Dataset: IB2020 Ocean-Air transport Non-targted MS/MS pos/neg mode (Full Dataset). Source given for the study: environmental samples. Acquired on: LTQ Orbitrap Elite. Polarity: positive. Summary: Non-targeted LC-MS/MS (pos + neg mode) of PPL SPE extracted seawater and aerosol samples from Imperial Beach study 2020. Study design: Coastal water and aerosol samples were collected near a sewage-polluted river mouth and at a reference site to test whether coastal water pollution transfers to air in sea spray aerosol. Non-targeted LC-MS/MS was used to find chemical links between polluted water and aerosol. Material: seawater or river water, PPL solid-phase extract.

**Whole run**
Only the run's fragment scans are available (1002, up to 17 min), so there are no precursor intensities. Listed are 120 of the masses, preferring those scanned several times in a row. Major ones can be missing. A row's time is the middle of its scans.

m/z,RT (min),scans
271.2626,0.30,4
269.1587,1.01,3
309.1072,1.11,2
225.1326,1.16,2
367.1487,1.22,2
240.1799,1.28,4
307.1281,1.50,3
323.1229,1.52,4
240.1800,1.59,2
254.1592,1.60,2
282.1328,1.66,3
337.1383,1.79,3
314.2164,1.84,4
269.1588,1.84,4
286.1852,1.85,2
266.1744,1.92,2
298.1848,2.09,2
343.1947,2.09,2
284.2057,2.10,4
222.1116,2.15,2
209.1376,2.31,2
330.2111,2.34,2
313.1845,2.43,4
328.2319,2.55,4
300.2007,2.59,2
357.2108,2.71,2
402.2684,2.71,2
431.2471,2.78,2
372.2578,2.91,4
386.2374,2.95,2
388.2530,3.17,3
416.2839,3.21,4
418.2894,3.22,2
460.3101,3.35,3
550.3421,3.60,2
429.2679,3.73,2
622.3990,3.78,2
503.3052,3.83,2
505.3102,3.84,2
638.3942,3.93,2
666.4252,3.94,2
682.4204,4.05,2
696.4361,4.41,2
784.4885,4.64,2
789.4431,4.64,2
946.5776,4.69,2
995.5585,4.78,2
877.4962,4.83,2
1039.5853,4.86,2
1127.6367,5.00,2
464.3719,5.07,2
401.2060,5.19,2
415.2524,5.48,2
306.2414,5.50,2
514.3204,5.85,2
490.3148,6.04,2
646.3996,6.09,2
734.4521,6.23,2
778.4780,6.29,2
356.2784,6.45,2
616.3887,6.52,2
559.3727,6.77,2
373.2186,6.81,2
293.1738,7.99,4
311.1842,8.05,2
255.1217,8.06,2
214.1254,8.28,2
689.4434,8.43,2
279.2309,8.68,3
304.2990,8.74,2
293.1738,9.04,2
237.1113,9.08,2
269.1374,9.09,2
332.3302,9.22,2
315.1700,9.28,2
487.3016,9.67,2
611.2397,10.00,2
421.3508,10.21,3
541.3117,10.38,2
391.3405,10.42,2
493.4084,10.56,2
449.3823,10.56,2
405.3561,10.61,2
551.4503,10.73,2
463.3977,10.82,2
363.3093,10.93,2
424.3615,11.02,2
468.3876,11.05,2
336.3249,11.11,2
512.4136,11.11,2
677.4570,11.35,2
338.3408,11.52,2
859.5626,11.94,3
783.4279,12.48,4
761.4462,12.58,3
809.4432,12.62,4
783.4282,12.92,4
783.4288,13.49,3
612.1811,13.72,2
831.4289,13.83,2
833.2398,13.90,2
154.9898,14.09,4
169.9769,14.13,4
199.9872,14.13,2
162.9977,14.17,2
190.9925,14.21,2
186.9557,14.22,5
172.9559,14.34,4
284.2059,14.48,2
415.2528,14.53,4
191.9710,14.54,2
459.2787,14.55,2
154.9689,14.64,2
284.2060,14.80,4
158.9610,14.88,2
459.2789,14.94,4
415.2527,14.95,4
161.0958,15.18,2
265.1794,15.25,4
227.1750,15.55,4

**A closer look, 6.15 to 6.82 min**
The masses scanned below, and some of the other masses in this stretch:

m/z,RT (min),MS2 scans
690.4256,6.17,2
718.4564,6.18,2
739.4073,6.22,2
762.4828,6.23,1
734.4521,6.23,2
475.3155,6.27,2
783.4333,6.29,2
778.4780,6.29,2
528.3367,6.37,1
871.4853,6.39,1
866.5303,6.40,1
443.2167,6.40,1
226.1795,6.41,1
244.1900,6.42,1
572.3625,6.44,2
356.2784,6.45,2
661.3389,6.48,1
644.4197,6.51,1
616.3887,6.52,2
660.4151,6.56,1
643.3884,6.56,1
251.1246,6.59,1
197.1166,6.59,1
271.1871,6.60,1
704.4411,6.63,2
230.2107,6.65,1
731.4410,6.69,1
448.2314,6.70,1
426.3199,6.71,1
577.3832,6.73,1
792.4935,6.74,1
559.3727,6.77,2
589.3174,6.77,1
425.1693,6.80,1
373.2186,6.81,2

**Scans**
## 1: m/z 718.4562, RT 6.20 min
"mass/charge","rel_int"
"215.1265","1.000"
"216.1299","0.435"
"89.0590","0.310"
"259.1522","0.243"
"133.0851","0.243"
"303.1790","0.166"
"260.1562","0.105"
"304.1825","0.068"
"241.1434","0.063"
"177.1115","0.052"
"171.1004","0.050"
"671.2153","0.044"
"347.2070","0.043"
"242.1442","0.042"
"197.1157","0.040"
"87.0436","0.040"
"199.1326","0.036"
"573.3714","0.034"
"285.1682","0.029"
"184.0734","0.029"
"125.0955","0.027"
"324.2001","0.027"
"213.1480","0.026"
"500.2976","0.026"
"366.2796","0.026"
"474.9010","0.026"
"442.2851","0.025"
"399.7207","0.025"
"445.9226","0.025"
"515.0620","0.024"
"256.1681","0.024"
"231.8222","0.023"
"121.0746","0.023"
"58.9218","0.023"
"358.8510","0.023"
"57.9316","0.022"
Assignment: Likely formula C33H64O15 ([M+NH4]+, ion C33H68NO15+).
Fragment ions:
87.0436: C4H7O2+
89.0590: C4H9O2+
133.0851: C6H13O3+
171.1004: C9H15O3+
177.1115: C8H17O4+
197.1157: C11H17O3+
215.1265: C11H19O4+
259.1522: C13H23O5+
303.1790: C15H27O6+

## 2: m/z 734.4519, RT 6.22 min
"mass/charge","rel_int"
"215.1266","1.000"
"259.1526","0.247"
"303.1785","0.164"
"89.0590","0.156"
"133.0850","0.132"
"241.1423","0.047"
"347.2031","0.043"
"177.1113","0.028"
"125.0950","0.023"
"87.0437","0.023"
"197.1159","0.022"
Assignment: Likely formula C33H64O16 ([M+NH4]+, ion C33H68NO16+).
Fragment ions:
89.0590: C4H9O2+
133.0850: C6H13O3+
215.1266: C11H19O4+
241.1423: C13H21O4+
259.1526: C13H23O5+
303.1785: C15H27O6+
347.2031: C17H31O7+

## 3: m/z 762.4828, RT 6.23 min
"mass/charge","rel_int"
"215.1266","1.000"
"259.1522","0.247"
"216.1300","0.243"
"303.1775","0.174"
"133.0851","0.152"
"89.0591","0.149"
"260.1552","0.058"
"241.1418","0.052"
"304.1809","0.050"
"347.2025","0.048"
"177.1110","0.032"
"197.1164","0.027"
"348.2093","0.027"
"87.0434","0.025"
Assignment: Likely formula C35H68O16 ([M+NH4]+, ion C35H72NO16+).
Fragment ions:
89.0591: C4H9O2+
133.0851: C6H13O3+
215.1266: C11H19O4+
241.1418: C13H21O4+
259.1522: C13H23O5+
303.1775: C15H27O6+

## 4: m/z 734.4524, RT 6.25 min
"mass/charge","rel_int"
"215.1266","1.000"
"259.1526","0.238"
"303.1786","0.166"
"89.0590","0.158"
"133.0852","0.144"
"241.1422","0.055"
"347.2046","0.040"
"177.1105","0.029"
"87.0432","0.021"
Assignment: Likely formula C33H64O16 ([M+NH4]+, ion C33H68NO16+).
Fragment ions:
89.0590: C4H9O2+
133.0852: C6H13O3+
215.1266: C11H19O4+
241.1422: C13H21O4+
259.1526: C13H23O5+
303.1786: C15H27O6+
347.2046: C17H31O7+

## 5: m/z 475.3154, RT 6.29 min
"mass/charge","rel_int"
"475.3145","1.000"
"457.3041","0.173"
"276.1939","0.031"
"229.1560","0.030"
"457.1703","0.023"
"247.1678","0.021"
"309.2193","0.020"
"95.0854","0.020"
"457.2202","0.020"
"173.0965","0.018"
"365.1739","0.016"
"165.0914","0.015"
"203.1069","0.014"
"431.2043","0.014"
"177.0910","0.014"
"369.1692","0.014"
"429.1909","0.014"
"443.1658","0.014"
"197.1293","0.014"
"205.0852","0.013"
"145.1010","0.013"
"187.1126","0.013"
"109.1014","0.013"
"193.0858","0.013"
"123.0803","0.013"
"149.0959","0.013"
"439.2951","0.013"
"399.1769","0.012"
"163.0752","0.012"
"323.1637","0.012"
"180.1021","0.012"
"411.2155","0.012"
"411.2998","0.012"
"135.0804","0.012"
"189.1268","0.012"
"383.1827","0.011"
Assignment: Ion formula C27H43N2O5+; adduct and structure open. This scan alone may not settle the call.
Fragment ions:
95.0854: C7H11+
109.1014: C8H13+
123.0803: C8H11O+
135.0804: C9H11O+
145.1010: C11H13+
149.0959: C10H13O+
189.1268: C13H17O+
205.0852: C12H13O3+
247.1678: C16H23O2+
276.1939: C17H26NO2+
309.2193: C22H29O+
457.3041: C27H41N2O4+ loss of H2O
475.3145: C27H43N2O5+ precursor

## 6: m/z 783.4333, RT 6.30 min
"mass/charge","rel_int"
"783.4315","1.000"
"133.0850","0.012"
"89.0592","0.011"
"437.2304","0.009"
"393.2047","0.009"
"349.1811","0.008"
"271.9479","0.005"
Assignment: Likely formula C35H68O17 ([M+Na]+, ion C35H68NaO17+). This ion alone may not settle the call.
Fragment ions:
89.0592: C4H9O2+
133.0850: C6H13O3+
349.1811: C14H30NaO8+
393.2047: C25H29O4+
783.4315: C35H68NaO17+ precursor

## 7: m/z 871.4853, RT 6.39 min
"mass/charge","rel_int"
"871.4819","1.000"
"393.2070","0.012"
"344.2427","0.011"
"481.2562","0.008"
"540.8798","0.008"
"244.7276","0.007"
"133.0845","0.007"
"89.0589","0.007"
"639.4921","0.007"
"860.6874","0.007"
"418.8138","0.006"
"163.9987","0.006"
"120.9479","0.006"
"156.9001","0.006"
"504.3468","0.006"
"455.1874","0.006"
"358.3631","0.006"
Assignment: Ion formula C39H76NaO19+; adduct and structure open. This ion alone may not settle the call.

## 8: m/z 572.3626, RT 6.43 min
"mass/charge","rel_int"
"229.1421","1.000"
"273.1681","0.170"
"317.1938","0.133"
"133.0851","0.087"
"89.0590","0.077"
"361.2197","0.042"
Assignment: [M+NH4]+ of C26H50O12; best candidate, uncertain: O=C(CCCCCCCCC(=O)OCCOCCOCCOCCO)OCCOCCOCCOCCO.
Possible structures for C26H50O12 [M+NH4]+ (probability):
0.67 O=C(CCCCCCCCC(=O)OCCOCCOCCOCCO)OCCOCCOCCOCCO
0.33 something else
Fragment ions:
89.0590: C4H9O2+
133.0851: C6H13O3+
229.1421: C12H21O4+
273.1681: C14H25O5+

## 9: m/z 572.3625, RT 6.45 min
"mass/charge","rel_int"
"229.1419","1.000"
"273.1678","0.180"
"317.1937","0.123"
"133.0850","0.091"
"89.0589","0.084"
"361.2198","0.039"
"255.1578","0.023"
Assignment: [M+NH4]+ of C26H50O12; best candidate, uncertain: O=C(CCCCCCCCC(=O)OCCOCCOCCOCCO)OCCOCCOCCOCCO.
Possible structures for C26H50O12 [M+NH4]+ (probability):
0.67 O=C(CCCCCCCCC(=O)OCCOCCOCCOCCO)OCCOCCOCCOCCO
0.33 something else
Fragment ions:
89.0589: C4H9O2+
133.0850: C6H13O3+
229.1419: C12H21O4+
273.1678: C14H25O5+

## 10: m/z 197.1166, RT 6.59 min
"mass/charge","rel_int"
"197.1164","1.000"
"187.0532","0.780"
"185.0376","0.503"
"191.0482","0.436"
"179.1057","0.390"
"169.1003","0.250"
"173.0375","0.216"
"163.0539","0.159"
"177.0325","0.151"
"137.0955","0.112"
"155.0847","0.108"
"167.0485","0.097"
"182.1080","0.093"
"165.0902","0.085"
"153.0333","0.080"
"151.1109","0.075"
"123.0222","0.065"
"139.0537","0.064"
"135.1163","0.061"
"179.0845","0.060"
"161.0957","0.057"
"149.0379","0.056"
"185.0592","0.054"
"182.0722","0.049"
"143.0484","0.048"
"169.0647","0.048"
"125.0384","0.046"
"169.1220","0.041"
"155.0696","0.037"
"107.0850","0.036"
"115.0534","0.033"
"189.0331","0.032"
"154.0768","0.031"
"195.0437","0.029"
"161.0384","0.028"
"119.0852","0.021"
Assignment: Ion formula C11H17O3+; adduct and structure open. This scan alone may not settle the call.

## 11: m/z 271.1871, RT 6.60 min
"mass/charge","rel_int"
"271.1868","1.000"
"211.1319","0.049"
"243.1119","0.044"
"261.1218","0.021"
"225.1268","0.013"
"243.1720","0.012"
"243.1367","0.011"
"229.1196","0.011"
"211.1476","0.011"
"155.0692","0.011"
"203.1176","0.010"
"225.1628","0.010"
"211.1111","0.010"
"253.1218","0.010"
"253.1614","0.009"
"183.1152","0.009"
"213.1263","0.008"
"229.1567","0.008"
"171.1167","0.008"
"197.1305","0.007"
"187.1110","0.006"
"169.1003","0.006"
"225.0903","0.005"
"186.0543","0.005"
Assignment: Not annotated.

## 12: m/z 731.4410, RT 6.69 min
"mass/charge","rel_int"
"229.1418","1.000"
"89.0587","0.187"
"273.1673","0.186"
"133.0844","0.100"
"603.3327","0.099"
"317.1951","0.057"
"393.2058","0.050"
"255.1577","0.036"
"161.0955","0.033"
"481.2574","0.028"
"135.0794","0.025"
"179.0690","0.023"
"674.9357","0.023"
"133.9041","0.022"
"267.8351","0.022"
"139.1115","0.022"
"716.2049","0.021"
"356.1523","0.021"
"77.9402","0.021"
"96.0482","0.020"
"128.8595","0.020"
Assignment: Best ion formula, uncertain: C34H67O16+. This ion alone may not settle the call.
Fragment ions:
89.0587: C4H9O2+
133.0844: C6H13O3+
229.1418: C12H21O4+
273.1673: C14H25O5+

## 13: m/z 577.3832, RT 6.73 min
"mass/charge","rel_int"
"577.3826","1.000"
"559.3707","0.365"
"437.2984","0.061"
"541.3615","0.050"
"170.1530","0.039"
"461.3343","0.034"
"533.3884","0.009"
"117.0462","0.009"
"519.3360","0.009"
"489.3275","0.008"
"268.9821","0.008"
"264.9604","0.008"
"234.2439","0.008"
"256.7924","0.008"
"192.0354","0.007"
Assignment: Best ion formula, uncertain: C32H53N2O7+.
Fragment ions:
170.1530: C10H20NO+
437.2984: C24H41N2O5+
461.3343: C27H45N2O4+
541.3615: C32H49N2O5+ loss of 2 H2O
559.3707: C32H51N2O6+ loss of H2O
577.3826: C32H53N2O7+ precursor

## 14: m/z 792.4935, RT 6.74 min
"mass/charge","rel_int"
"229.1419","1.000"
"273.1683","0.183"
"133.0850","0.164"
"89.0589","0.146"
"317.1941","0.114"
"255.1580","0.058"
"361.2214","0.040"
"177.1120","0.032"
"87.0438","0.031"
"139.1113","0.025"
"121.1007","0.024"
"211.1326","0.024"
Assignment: Likely formula C36H70O17 ([M+NH4]+, ion C36H74NO17+).
Fragment ions:
89.0589: C4H9O2+
133.0850: C6H13O3+
229.1419: C12H21O4+
255.1580: C14H23O4+
273.1683: C14H25O5+
317.1941: C16H29O6+

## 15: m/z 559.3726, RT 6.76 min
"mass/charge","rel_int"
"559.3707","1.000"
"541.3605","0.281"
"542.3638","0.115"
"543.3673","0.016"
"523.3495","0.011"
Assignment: Best ion formula, uncertain: C32H51N2O6+.
Possible structures for C32H50N2O6 [M+H]+ (probability):
0.12 CC1CC(C)CC(C)C(O)C(C#N)=CC=CCC(C2CCCC2C(=O)N2CCOCC2)OC(=O)CC(O)C(C)C1
0.04 CC1(C)CC(C(CC(=O)O)NC(=O)CON=C2C=C3CCC4C(CCC5(C)C4CCC5(C)O)C3(C)CC2)CCO1
0.84 something else
Fragment ions:
541.3605: C32H49N2O5+ loss of H2O
559.3707: C32H51N2O6+ precursor

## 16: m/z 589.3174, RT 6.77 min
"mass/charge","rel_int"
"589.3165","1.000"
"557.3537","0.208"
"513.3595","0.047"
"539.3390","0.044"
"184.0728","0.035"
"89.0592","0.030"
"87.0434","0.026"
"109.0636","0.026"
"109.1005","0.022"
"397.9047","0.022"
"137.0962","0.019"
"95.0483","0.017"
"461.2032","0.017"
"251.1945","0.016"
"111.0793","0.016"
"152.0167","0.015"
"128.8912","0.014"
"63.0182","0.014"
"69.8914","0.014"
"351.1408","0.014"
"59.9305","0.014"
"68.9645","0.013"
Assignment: Best ion formula, uncertain: C27H50NaO12+. This ion alone may not settle the call.

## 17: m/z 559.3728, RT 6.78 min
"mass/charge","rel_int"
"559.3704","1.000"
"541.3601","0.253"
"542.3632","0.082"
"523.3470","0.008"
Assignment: Best ion formula, uncertain: C32H51N2O6+.
Possible structures for C32H50N2O6 [M+H]+ (probability):
0.12 CC1CC(C)CC(C)C(O)C(C#N)=CC=CCC(C2CCCC2C(=O)N2CCOCC2)OC(=O)CC(O)C(C)C1
0.04 CC1(C)CC(C(CC(=O)O)NC(=O)CON=C2C=C3CCC4C(CCC5(C)C4CCC5(C)O)C3(C)CC2)CCO1
0.84 something else
Fragment ions:
541.3601: C32H49N2O5+ loss of H2O
559.3704: C32H51N2O6+ precursor

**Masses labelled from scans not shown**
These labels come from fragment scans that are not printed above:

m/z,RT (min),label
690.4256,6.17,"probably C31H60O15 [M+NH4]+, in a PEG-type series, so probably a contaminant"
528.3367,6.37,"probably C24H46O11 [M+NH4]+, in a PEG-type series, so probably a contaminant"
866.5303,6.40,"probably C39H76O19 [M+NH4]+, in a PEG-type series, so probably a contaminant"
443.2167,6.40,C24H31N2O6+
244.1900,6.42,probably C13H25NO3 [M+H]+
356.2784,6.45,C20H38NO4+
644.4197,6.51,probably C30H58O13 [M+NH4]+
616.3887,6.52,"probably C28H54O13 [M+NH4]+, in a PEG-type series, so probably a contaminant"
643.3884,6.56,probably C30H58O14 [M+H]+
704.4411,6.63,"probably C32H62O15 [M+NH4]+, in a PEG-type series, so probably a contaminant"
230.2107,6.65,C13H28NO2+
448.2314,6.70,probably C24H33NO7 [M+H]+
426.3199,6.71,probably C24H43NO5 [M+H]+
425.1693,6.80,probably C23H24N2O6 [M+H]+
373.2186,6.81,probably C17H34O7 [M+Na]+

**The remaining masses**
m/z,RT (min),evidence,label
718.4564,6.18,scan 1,"probably C33H64O15 [M+NH4]+, in a PEG-type series, so probably a contaminant"
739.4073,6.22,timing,"probably [M+Na]+ of the molecule that gives 734.4521 (C33H64O16), in a PEG-type series, so probably a contaminant"
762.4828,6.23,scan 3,"probably C35H68O16 [M+NH4]+, in a PEG-type series, so probably a contaminant"
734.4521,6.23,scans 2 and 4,"probably C33H64O16 [M+NH4]+, in a PEG-type series, so probably a contaminant"
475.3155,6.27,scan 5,probably C27H43N2O5+
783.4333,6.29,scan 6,probably C35H68O17 [M+Na]+
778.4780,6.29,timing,probably [M+NH4]+ of the molecule that gives 783.4333 (C35H68O17)
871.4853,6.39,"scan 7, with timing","probably [M+Na]+ of the molecule that gives 866.5303 (C39H76O19), in a PEG-type series, so probably a contaminant"
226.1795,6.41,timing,probably [M+H-H2O]+ of the molecule that gives 244.1900 (C13H25NO3)
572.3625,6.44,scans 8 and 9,"tentatively O=C(CCCCCCCCC(=O)OCCOCCOCCOCCO)OCCOCCOCCOCCO, C26H50O12 [M+NH4]+, usually a lab contaminant"
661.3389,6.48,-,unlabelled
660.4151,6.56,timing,probably [M+NH4]+ of the molecule that gives 643.3884 (C30H58O14)
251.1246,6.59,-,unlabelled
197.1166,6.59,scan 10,probably C11H17O3+
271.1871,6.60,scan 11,unlabelled
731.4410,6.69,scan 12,tentatively C34H67O16+
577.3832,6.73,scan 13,tentatively C32H53N2O7+
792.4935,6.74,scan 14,"probably C36H70O17 [M+NH4]+, in a PEG-type series, so probably a contaminant"
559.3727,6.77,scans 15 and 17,tentatively C32H51N2O6+
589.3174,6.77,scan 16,tentatively C27H50NaO12+

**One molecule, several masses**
- At 6.23 min, 2 masses probably come from one molecule, C33H64O16, in a PEG-type series, so probably a contaminant: 734.4521 [M+NH4]+ and 739.4073 [M+Na]+.
- At 6.29 min, 2 masses probably come from one molecule, C35H68O17: 783.4333 [M+Na]+ and 778.4780 [M+NH4]+.
- At 6.40 min, 2 masses probably come from one molecule, C39H76O19, in a PEG-type series, so probably a contaminant: 866.5303 [M+NH4]+ and 871.4853 [M+Na]+.
- At 6.42 min, 2 masses probably come from one molecule, C13H25NO3: 244.1900 [M+H]+ and 226.1795 [M+H-H2O]+.
- At 6.56 min, 2 masses probably come from one molecule, C30H58O14: 643.3884 [M+H]+ and 660.4151 [M+NH4]+.